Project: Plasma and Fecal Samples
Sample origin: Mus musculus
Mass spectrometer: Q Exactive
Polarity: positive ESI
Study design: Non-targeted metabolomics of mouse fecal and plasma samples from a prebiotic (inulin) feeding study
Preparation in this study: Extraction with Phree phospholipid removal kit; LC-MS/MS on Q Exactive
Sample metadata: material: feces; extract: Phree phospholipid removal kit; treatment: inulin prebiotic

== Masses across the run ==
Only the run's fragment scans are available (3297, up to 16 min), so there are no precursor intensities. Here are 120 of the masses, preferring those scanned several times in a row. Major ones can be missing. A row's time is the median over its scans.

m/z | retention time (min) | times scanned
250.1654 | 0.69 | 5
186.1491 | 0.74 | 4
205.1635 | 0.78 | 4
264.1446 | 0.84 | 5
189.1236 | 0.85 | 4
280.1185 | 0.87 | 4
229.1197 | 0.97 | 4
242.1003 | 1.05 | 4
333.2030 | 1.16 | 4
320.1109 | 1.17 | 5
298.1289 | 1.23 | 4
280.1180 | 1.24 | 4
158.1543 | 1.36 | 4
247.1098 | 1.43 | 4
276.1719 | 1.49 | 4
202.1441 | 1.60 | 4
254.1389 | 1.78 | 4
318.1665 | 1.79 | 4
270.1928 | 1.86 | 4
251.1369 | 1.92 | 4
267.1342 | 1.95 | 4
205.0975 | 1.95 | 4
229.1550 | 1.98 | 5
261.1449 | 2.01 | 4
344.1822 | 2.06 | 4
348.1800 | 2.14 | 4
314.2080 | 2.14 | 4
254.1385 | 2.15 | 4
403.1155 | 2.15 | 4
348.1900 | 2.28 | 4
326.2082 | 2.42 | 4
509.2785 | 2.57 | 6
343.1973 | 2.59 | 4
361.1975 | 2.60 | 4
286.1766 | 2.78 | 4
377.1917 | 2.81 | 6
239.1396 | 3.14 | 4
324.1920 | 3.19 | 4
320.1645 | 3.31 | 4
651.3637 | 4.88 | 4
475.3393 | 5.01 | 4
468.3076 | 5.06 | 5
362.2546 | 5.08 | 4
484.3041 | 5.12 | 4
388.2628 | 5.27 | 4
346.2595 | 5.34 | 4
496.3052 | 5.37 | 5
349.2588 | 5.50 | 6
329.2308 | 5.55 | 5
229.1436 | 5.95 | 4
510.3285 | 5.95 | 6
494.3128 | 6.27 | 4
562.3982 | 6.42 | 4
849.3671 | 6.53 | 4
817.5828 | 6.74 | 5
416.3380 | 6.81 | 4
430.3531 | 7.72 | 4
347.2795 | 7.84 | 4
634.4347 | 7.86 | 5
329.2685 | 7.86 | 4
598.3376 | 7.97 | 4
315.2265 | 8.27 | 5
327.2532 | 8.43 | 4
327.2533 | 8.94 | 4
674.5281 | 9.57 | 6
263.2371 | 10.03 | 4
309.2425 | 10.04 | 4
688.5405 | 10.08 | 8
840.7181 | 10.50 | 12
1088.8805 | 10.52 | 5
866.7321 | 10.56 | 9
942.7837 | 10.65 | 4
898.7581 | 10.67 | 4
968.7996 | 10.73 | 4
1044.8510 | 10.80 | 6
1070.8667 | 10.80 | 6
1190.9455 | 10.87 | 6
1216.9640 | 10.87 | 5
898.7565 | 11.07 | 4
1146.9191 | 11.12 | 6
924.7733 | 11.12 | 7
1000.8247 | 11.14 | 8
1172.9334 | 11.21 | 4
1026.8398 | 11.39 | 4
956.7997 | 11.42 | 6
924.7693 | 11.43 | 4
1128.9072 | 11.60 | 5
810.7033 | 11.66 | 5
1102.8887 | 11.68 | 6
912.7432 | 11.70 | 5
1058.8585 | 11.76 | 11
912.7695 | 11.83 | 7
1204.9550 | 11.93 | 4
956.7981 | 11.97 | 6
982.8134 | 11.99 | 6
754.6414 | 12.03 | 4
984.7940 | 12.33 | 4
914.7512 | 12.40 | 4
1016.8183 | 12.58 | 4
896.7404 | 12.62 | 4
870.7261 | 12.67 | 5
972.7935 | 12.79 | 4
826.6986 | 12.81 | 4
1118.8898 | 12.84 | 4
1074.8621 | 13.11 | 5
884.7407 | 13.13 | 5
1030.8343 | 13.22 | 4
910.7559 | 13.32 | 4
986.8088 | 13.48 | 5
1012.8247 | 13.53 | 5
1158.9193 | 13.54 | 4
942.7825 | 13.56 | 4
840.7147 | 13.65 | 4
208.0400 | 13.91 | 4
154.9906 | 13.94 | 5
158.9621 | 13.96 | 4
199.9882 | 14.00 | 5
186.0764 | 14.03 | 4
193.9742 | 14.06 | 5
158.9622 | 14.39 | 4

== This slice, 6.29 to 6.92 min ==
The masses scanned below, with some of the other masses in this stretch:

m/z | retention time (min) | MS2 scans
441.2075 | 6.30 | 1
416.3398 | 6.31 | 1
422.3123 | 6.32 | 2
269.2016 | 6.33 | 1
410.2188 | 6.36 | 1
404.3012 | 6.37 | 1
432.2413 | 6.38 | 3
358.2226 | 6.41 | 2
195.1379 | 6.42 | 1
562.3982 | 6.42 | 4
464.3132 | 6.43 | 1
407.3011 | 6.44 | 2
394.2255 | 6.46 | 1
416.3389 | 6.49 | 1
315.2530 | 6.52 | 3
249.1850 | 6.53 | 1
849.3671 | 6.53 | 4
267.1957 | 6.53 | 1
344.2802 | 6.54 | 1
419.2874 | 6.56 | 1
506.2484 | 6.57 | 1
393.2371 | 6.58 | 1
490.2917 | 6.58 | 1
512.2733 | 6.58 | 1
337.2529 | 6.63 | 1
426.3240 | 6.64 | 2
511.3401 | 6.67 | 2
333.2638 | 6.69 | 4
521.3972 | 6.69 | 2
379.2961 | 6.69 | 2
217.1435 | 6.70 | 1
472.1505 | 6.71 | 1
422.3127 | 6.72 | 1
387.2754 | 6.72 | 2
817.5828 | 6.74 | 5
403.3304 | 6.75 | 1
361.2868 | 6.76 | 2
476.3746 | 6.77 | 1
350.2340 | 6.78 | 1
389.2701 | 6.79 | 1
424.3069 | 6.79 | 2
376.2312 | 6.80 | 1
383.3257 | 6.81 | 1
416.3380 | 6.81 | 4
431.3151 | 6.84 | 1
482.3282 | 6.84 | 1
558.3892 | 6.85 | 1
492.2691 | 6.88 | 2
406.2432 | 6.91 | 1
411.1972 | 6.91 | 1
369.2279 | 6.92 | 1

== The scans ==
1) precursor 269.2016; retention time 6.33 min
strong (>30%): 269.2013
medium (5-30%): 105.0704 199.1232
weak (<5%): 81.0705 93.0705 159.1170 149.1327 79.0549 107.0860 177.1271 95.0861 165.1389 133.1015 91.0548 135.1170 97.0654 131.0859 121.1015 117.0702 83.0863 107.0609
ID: Composition C18H25N2+; not identified further.
Peak assignments: m/z 79.0549 C6H7+; m/z 81.0705 C6H9+; m/z 83.0863 C6H11+; m/z 91.0548 C7H7+; m/z 93.0705 C7H9+; m/z 95.0861 C7H11+; m/z 105.0704 C8H9+; m/z 107.0609 C6H7N2+; m/z 107.0860 C8H11+; m/z 117.0702 C9H9+; m/z 121.1015 C9H13+; m/z 131.0859 C10H11+; m/z 133.1015 C10H13+; m/z 135.1170 C10H15+; m/z 149.1327 C11H17+; m/z 159.1170 C12H15+; m/z 165.1389 C10H17N2+; m/z 199.1232 C13H15N2+ loss of C5H10; m/z 269.2013 precursor

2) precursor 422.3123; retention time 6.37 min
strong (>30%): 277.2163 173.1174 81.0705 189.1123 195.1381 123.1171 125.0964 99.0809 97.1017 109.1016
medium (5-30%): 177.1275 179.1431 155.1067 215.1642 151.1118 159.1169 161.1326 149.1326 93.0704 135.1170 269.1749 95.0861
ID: Likely the lipid MG 18:1;O3 (C21H40O7, [M+NH4]+).
Peak assignments: m/z 81.0705 C6H9+; m/z 93.0704 C7H9+; m/z 95.0861 C7H11+; m/z 97.1017 C7H13+; m/z 99.0809 C6H11O+; m/z 109.1016 C8H13+; m/z 123.1171 C9H15+; m/z 125.0964 C8H13O+; m/z 135.1170 C10H15+; m/z 149.1326 C11H17+; m/z 151.1118 C10H15O+; m/z 155.1067 C9H15O2+; m/z 159.1169 C12H15+; m/z 161.1326 C12H17+; m/z 173.1174 C9H17O3+; m/z 177.1275 C12H17O+; m/z 179.1431 C12H19O+; m/z 189.1123 C9H17O4+; m/z 195.1381 C12H19O2+; m/z 215.1642 C12H23O3+; m/z 277.2163 C18H29O2+

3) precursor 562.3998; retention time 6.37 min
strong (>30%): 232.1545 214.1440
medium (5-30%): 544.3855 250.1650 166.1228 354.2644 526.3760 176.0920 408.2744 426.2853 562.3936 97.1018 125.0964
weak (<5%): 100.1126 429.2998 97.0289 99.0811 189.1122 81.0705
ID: Low-mass fragments fit 125.0964 C8H13O+, 97.1018 C7H13+.

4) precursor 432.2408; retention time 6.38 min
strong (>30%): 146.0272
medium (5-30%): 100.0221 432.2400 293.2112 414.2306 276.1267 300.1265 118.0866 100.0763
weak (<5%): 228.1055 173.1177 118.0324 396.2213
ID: Likely formula C21H37NO6S ([M+H]+, ion C21H38NO6S+). A better scan would help confirm this.
Peak assignments: m/z 100.0221 C4H6NS+; m/z 100.0763 C5H10NO+; m/z 118.0866 C5H12NO2+; m/z 146.0272 C5H8NO2S+; m/z 276.1267 C12H22NO4S+; m/z 293.2112 C18H29O3+; m/z 300.1265 C14H22NO4S+; m/z 414.2306 C21H36NO5S+ loss of H2O; m/z 432.2400 precursor
Possible structures for C21H37NO6S [M+H]+ (probability): CCCCCC(O)C(C=CC(=O)CCCCCCCC(=O)O)SCC(N)C(=O)O (in silico) 10%; CCCCCC1OC1C(CC(=O)CCCCCCCC(=O)O)SCC(N)C(=O)O (in silico) 6%; something else 84%

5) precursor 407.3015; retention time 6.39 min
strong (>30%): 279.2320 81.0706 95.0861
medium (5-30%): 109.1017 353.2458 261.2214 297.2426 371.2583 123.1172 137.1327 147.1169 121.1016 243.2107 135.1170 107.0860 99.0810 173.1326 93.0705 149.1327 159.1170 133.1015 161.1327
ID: Likely formula C21H42O7 ([M+H]+, ion C21H43O7+).
Peak assignments: m/z 81.0706 C6H9+; m/z 93.0705 C7H9+; m/z 95.0861 C7H11+; m/z 99.0810 C6H11O+; m/z 107.0860 C8H11+; m/z 109.1017 C8H13+; m/z 121.1016 C9H13+; m/z 123.1172 C9H15+; m/z 133.1015 C10H13+; m/z 135.1170 C10H15+; m/z 137.1327 C10H17+; m/z 147.1169 C11H15+; m/z 149.1327 C11H17+; m/z 159.1170 C12H15+; m/z 161.1327 C12H17+; m/z 173.1326 C13H17+; m/z 243.2107 C18H27+; m/z 261.2214 C18H29O+; m/z 279.2320 C18H31O2+; m/z 297.2426 C18H33O3+

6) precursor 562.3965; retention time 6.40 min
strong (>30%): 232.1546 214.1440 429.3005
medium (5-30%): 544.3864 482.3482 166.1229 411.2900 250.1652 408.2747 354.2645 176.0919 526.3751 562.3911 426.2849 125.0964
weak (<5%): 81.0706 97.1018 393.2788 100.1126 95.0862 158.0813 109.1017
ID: Likely formula C29H55NO9 ([M+H]+, ion C29H56NO9+). A better scan would help confirm this.
Peak assignments: m/z 81.0706 C6H9+; m/z 97.1018 C7H13+; m/z 100.1126 C6H14N+; m/z 125.0964 C8H13O+; m/z 166.1229 C10H16NO+; m/z 176.0919 C7H14NO4+; m/z 214.1440 C11H20NO3+; m/z 232.1546 C11H22NO4+; m/z 250.1652 C11H24NO5+; m/z 354.2645 C20H36NO4+; m/z 429.3005 C27H41O4+; m/z 482.3482 C27H48NO6+; m/z 526.3751 C29H52NO7+ loss of 2 H2O; m/z 544.3864 C29H54NO8+ loss of H2O; m/z 562.3911 precursor

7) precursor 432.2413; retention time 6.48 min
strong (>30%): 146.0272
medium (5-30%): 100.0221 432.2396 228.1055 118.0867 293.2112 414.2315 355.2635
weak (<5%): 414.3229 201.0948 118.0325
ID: Likely formula C21H37NO6S ([M+H]+, ion C21H38NO6S+). A better scan would help confirm this.
Peak assignments: m/z 100.0221 C4H6NS+; m/z 118.0867 C5H12NO2+; m/z 146.0272 C5H8NO2S+; m/z 228.1055 C11H18NO2S+; m/z 293.2112 C18H29O3+; m/z 414.2315 C21H36NO5S+ loss of H2O; m/z 432.2396 precursor
Possible structures for C21H37NO6S [M+H]+ (probability): CCCCCC(O)C(C=CC(=O)CCCCCCCC(=O)O)SCC(N)C(=O)O (in silico) 9%; CCCCCC1OC1C(CC(=O)CCCCCCCC(=O)O)SCC(N)C(=O)O (in silico) 5%; something else 86%

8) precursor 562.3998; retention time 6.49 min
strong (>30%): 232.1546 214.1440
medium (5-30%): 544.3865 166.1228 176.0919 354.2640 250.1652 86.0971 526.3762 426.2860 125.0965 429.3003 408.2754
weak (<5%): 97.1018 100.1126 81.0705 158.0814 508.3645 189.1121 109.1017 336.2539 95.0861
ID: Low-mass fragments fit 125.0965 C8H13O+, 86.0971 C5H12N+.

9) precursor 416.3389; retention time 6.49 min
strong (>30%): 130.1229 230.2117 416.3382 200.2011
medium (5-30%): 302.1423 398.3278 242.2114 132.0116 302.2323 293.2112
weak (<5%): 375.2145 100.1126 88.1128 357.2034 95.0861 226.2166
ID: Losses from the precursor: H2O to 398.3278. Ranked ion formulas (unconfirmed): C23H46NO5+, score 0.78. If right, neutral C23H45NO5, [M+H]+. If C23H46NO5+: fragments: 398.3278 C23H44NO4+, 302.2323 C16H32NO4+, 242.2114 C14H28NO2+, 230.2117 C13H28NO2+, 200.2011 C12H26NO+, 130.1229 C7H16NO+.

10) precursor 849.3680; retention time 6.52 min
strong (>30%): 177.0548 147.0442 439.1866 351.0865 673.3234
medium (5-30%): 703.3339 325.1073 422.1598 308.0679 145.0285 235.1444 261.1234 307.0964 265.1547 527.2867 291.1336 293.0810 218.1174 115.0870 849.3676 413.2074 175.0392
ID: Likely formula C47H52N4O11 ([M+H]+, ion C47H53N4O11+).
Peak assignments: m/z 115.0870 C5H11N2O+; m/z 145.0285 C9H5O2+; m/z 147.0442 C9H7O2+; m/z 175.0392 C10H7O3+; m/z 177.0548 C10H9O3+; m/z 218.1174 C13H16NO2+; m/z 235.1444 C13H19N2O2+; m/z 261.1234 C14H17N2O3+; m/z 265.1547 C14H21N2O3+; m/z 291.1336 C15H19N2O4+; m/z 293.0810 C18H13O4+; m/z 307.0964 C19H15O4+; m/z 308.0679 C16H10N3O4+; m/z 413.2074 C23H29N2O5+; m/z 422.1598 C24H24NO6+; m/z 439.1866 C24H27N2O6+; m/z 673.3234 C37H45N4O8+; m/z 703.3339 C38H47N4O9+; m/z 849.3676 precursor

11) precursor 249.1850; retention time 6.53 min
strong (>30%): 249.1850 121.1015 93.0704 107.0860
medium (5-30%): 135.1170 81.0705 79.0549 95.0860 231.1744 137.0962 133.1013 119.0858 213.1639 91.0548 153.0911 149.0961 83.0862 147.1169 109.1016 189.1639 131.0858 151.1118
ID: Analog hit: FA 18:4;O | [M+H-H2O]+ | delta -26.0157 | -C2H2. That gives C16H25O2+. Treat the relationship as a lead only.
Peak assignments: m/z 79.0549 C6H7+; m/z 81.0705 C6H9+; m/z 83.0862 C6H11+; m/z 91.0548 C7H7+; m/z 93.0704 C7H9+; m/z 95.0860 C7H11+; m/z 107.0860 C8H11+; m/z 109.1016 C8H13+; m/z 119.0858 C9H11+; m/z 121.1015 C9H13+; m/z 131.0858 C10H11+; m/z 133.1013 C10H13+; m/z 135.1170 C10H15+; m/z 137.0962 C9H13O+; m/z 147.1169 C11H15+; m/z 149.0961 C10H13O+; m/z 151.1118 C10H15O+ loss of C6H10O; m/z 153.0911 C9H13O2+ loss of C7H12; m/z 189.1639 C14H21+ loss of C2H4O2; m/z 213.1639 C16H21+ loss of 2 H2O; m/z 231.1744 C16H23O+ loss of H2O; m/z 249.1850 precursor

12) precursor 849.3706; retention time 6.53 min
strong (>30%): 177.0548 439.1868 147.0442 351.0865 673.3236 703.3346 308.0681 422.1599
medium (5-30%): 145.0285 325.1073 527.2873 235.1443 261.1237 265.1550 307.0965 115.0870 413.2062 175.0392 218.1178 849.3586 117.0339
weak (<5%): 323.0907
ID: Likely formula C47H52N4O11 ([M+H]+, ion C47H53N4O11+).
Peak assignments: m/z 115.0870 C5H11N2O+; m/z 117.0339 C8H5O+; m/z 145.0285 C9H5O2+; m/z 147.0442 C9H7O2+; m/z 175.0392 C10H7O3+; m/z 177.0548 C10H9O3+; m/z 218.1178 C13H16NO2+; m/z 235.1443 C13H19N2O2+; m/z 261.1237 C14H17N2O3+; m/z 265.1550 C14H21N2O3+; m/z 307.0965 C19H15O4+; m/z 308.0681 C16H10N3O4+; m/z 422.1599 C24H24NO6+; m/z 439.1868 C24H27N2O6+; m/z 673.3236 C37H45N4O8+; m/z 703.3346 C38H47N4O9+

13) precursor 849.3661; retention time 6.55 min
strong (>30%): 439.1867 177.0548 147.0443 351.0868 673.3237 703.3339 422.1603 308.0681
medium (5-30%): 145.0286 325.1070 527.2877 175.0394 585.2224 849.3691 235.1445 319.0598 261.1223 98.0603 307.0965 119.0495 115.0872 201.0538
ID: Likely formula C47H52N4O11 ([M+H]+, ion C47H53N4O11+).
Peak assignments: m/z 98.0603 C5H8NO+; m/z 115.0872 C5H11N2O+; m/z 119.0495 C8H7O+; m/z 145.0286 C9H5O2+; m/z 147.0443 C9H7O2+; m/z 175.0394 C10H7O3+; m/z 177.0548 C10H9O3+; m/z 235.1445 C13H19N2O2+; m/z 307.0965 C19H15O4+; m/z 308.0681 C16H10N3O4+; m/z 319.0598 C19H11O5+; m/z 325.1070 C19H17O5+; m/z 422.1603 C24H24NO6+; m/z 439.1867 C24H27N2O6+; m/z 673.3237 C37H45N4O8+; m/z 703.3339 C38H47N4O9+; m/z 849.3691 precursor

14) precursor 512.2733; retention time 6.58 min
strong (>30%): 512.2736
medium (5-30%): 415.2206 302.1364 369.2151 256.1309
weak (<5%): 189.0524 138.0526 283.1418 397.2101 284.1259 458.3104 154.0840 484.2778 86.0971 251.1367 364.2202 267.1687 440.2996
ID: Likely formula C26H39N3O6 ([M+Na]+, ion C26H39N3NaO6+).
Peak assignments: m/z 86.0971 C5H12N+; m/z 138.0526 C5H9NNaO2+; m/z 154.0840 C6H13NNaO2+; m/z 189.0524 C9H10NaO3+; m/z 251.1367 C11H20N2NaO3+; m/z 283.1418 C15H20N2NaO2+; m/z 369.2151 C20H30N2NaO3+; m/z 397.2101 C21H30N2NaO4+; m/z 415.2206 C21H32N2NaO5+ loss of C5H7NO; m/z 484.2778 C25H39N3NaO5+ loss of CO; m/z 512.2736 precursor

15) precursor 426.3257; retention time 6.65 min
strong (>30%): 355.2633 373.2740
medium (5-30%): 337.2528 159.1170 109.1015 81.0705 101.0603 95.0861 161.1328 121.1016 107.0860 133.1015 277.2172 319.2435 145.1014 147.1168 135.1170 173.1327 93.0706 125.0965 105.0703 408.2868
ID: Low-mass fragments fit 173.1327 C13H17+, 161.1328 C12H17+, 159.1170 C12H15+, 147.1168 C11H15+, 145.1014 C11H13+, 135.1170 C10H15+, 133.1015 C10H13+, 125.0965 C8H13O+, 121.1016 C9H13+, 109.1015 C8H13+, 107.0860 C8H11+, 105.0703 C8H9+, 101.0603 C5H9O2+, 95.0861 C7H11+, 93.0706 C7H9+, 81.0705 C6H9+.

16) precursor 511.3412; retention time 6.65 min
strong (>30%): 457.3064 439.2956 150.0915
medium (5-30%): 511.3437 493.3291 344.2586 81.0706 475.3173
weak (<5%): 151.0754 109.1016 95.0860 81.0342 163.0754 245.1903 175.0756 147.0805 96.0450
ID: Likely formula C27H46N2O7 ([M+H]+, ion C27H47N2O7+).
Peak assignments: m/z 81.0342 C5H5O+; m/z 81.0706 C6H9+; m/z 95.0860 C7H11+; m/z 109.1016 C8H13+; m/z 150.0915 C9H12NO+; m/z 151.0754 C9H11O2+; m/z 344.2586 C22H34NO2+; m/z 439.2956 C27H39N2O3+; m/z 457.3064 C27H41N2O4+ loss of 3 H2O; m/z 475.3173 C27H43N2O5+ loss of 2 H2O; m/z 493.3291 C27H45N2O6+ loss of H2O; m/z 511.3437 precursor

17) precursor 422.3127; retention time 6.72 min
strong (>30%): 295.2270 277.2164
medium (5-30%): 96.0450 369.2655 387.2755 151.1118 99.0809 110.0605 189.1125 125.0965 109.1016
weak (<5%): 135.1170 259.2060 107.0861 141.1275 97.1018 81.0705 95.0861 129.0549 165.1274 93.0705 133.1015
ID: Likely the lipid MG 18:1;O3 (C21H40O7, [M+NH4]+).
Peak assignments: m/z 81.0705 C6H9+; m/z 95.0861 C7H11+; m/z 97.1018 C7H13+; m/z 99.0809 C6H11O+; m/z 107.0861 C8H11+; m/z 109.1016 C8H13+; m/z 125.0965 C8H13O+; m/z 129.0549 C6H9O3+; m/z 135.1170 C10H15+; m/z 141.1275 C9H17O+; m/z 151.1118 C10H15O+; m/z 165.1274 C11H17O+; m/z 189.1125 C9H17O4+; m/z 259.2060 C18H27O+; m/z 277.2164 C18H29O2+; m/z 295.2270 C18H31O3+; m/z 369.2655 C21H37O5+ loss of 2 H2O + NH3; m/z 387.2755 C21H39O6+ loss of H2O + NH3

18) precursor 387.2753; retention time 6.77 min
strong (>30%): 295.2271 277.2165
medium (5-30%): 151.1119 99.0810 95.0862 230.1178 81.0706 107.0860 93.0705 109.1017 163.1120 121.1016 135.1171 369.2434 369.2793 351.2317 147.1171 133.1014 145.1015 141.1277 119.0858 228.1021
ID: Comes out with scan 17, and the two masses fit one molecule, C21H40O7, as [M+NH4]+ there and [M+H-H2O]+ here. The ion is then C21H39O6+.
Peak assignments: m/z 81.0706 C6H9+; m/z 93.0705 C7H9+; m/z 95.0862 C7H11+; m/z 99.0810 C6H11O+; m/z 107.0860 C8H11+; m/z 109.1017 C8H13+; m/z 119.0858 C9H11+; m/z 121.1016 C9H13+; m/z 133.1014 C10H13+; m/z 135.1171 C10H15+; m/z 141.1277 C9H17O+; m/z 145.1015 C11H13+; m/z 147.1171 C11H15+; m/z 151.1119 C10H15O+; m/z 163.1120 C11H15O+; m/z 277.2165 C18H29O2+; m/z 295.2271 C18H31O3+ loss of C3H8O3

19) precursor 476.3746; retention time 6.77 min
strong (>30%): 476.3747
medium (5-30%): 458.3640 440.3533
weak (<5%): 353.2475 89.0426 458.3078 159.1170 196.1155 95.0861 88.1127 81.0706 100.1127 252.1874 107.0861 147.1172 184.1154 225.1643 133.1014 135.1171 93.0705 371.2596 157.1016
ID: Composition C29H50NO4+; not identified further.
Peak assignments: m/z 81.0706 C6H9+; m/z 88.1127 C5H14N+; m/z 93.0705 C7H9+; m/z 95.0861 C7H11+; m/z 100.1127 C6H14N+; m/z 107.0861 C8H11+; m/z 133.1014 C10H13+; m/z 135.1171 C10H15+; m/z 147.1172 C11H15+; m/z 157.1016 C12H13+; m/z 159.1170 C12H15+; m/z 225.1643 C17H21+; m/z 440.3533 C29H46NO2+ loss of 2 H2O; m/z 458.3640 C29H48NO3+ loss of H2O; m/z 476.3747 precursor

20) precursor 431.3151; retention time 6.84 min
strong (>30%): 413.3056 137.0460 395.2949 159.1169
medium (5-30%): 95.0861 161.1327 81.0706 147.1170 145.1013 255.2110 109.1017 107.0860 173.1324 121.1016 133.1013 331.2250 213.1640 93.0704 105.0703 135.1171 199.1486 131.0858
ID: [M+H-2H2O]+ of C27H46O6; probably CC(CCCC(CO)C(=O)O)C1CCC2C3C(O)CC4CC(O)CCC4(C)C3CC(O)C12C or a near isomer. Likely class: Steroids and steroid derivatives.
Peak assignments: m/z 81.0706 C6H9+; m/z 93.0704 C7H9+; m/z 95.0861 C7H11+; m/z 105.0703 C8H9+; m/z 107.0860 C8H11+; m/z 109.1017 C8H13+; m/z 121.1016 C9H13+; m/z 131.0858 C10H11+; m/z 133.1013 C10H13+; m/z 135.1171 C10H15+; m/z 145.1013 C11H13+; m/z 147.1170 C11H15+; m/z 159.1169 C12H15+; m/z 161.1327 C12H17+; m/z 173.1324 C13H17+; m/z 199.1486 C15H19+; m/z 213.1640 C16H21+; m/z 255.2110 C19H27+; m/z 395.2949 C27H39O2+ loss of 2 H2O; m/z 413.3056 C27H41O3+ loss of H2O
Possible structures for C27H46O6 [M+H-2H2O]+ (probability): CC(CCCC(CO)C(=O)O)C1CCC2C3C(O)CC4CC(O)CCC4(C)C3CC(O)C12C 27%; CC(CCC(O)C(C)C(=O)O)C1CCC2C3C(O)CC4CC(O)CCC4(C)C3CC(O)C12C 7%; CC(CC(O)CC(C)C1CCC2C3C(O)CC4CC(O)CCC4(C)C3CC(O)C12C)C(=O)O 4%; something else 62%

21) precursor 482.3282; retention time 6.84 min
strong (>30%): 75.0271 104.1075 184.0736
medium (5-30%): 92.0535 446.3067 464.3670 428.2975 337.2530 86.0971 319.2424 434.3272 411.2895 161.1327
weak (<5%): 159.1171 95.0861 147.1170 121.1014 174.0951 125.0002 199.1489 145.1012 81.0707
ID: Losses from the precursor: 2 H2O to 446.3067, 3 H2O to 428.2975. Low-mass fragments fit 161.1327 C12H17+, 104.1075 C5H14NO+, 86.0971 C5H12N+. Often a marker: 104.1075 (choline); isomers are possible. Ranked ion formulas (unconfirmed): C27H48NO4S+, score 0.12. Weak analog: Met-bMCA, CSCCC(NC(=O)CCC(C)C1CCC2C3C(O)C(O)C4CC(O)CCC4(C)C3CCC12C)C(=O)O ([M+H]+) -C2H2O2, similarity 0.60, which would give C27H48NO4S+.

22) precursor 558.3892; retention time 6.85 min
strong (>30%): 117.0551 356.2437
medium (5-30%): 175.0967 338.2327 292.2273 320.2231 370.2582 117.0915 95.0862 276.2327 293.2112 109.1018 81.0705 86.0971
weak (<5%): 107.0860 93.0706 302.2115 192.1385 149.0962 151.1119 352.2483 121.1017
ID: Low-mass fragments fit 117.0915 C6H13O2+, 117.0551 C5H9O3+, 109.1018 C8H13+, 95.0862 C7H11+, 86.0971 C5H12N+, 81.0705 C6H9+. Ranked ion formulas (unconfirmed): C30H57NO6P+, score 0.15; C28H58NNaO6P+, score 0.12.

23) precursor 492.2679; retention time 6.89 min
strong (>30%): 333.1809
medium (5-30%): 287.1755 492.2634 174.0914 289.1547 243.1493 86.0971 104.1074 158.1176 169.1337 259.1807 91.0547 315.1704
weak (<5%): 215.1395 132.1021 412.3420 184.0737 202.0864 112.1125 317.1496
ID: Best ion formula, uncertain: C25H38N3O7+.
Peak assignments: m/z 86.0971 C5H12N+; m/z 91.0547 C7H7+; m/z 104.1074 C5H14NO+; m/z 132.1021 C6H14NO2+; m/z 158.1176 C8H16NO2+; m/z 169.1337 C9H17N2O+; m/z 174.0914 C11H12NO+; m/z 215.1395 C10H19N2O3+; m/z 243.1493 C15H19N2O+; m/z 259.1807 C16H23N2O+; m/z 287.1755 C17H23N2O2+; m/z 289.1547 C16H21N2O3+; m/z 315.1704 C18H23N2O3+; m/z 333.1809 C18H25N2O4+

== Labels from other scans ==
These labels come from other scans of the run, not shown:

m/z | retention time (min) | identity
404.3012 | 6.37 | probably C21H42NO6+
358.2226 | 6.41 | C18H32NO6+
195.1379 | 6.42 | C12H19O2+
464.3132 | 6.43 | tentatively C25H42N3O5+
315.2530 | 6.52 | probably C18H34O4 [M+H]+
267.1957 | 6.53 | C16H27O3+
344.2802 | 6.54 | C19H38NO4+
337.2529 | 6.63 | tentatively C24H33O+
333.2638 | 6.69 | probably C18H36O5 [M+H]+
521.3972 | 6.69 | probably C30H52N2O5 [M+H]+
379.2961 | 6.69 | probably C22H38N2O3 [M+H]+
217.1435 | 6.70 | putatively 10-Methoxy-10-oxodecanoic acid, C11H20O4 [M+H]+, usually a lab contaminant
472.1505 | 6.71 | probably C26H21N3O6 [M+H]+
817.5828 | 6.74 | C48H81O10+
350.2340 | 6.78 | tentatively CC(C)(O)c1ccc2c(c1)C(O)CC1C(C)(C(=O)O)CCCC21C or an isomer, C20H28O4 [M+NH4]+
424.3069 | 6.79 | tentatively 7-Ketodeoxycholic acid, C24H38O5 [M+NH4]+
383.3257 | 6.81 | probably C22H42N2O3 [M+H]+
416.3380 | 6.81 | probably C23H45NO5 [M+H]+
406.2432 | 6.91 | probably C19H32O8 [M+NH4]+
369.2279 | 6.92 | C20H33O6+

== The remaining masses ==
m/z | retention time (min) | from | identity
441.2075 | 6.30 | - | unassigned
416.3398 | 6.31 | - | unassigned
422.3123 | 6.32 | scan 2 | likely MG 18:1;O3, C21H40O7 [M+NH4]+
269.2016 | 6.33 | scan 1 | C18H25N2+
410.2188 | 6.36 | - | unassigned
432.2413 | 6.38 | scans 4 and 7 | probably C21H37NO6S [M+H]+
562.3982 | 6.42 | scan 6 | probably C29H55NO9 [M+H]+
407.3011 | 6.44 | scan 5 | probably C21H42O7 [M+H]+
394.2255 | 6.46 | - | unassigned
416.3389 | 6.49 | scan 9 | unassigned
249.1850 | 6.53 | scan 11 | C16H25O2+
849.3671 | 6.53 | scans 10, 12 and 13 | probably C47H52N4O11 [M+H]+
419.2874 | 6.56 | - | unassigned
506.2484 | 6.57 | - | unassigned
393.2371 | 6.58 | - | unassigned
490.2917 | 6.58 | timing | probably [M+H]+ of the molecule that gives 512.2733 (C26H39N3O6)
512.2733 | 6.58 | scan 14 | probably C26H39N3O6 [M+Na]+
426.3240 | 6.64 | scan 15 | unassigned
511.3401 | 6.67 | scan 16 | probably C27H46N2O7 [M+H]+
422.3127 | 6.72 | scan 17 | likely MG 18:1;O3, C21H40O7 [M+NH4]+
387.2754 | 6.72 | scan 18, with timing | probably [M+H-H2O]+ of the molecule that gives 422.3127 (likely MG 18:1;O3)
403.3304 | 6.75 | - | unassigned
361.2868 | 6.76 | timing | probably [M+H-H2O]+ of the molecule that gives 379.2961 (C22H38N2O3)
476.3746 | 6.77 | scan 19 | C29H50NO4+
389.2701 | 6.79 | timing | probably [M+H-H2O]+ of the molecule that gives 424.3069 (tentatively 7-Ketodeoxycholic acid)
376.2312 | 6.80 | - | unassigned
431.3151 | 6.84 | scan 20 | likely CC(CCCC(CO)C(=O)O)C1CCC2C3C(O)CC4CC(O)CCC4(C)C3CC(O)C12C or an isomer, C27H46O6 [M+H-2H2O]+
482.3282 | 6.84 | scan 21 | unassigned
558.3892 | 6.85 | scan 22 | unassigned
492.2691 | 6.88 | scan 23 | tentatively C25H38N3O7+
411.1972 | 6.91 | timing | probably [M+Na]+ of the molecule that gives 406.2432 (C19H32O8)

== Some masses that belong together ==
- At 6.58 min, 2 masses probably come from one molecule, C26H39N3O6: 512.2733 [M+Na]+ and 490.2917 [M+H]+.
- At 6.69 min, 2 masses probably come from one molecule, C22H38N2O3: 379.2961 [M+H]+ and 361.2868 [M+H-H2O]+.
- At 6.72 min, 2 masses probably come from one molecule, likely MG 18:1;O3 (C21H40O7): 422.3127 [M+NH4]+ and 387.2754 [M+H-H2O]+.
- At 6.79 min, 2 masses probably come from one molecule, tentatively 7-Ketodeoxycholic acid (C24H38O5): 424.3069 [M+NH4]+ and 389.2701 [M+H-H2O]+.
- At 6.91 min, 2 masses probably come from one molecule, C19H32O8: 406.2432 [M+NH4]+ and 411.1972 [M+Na]+.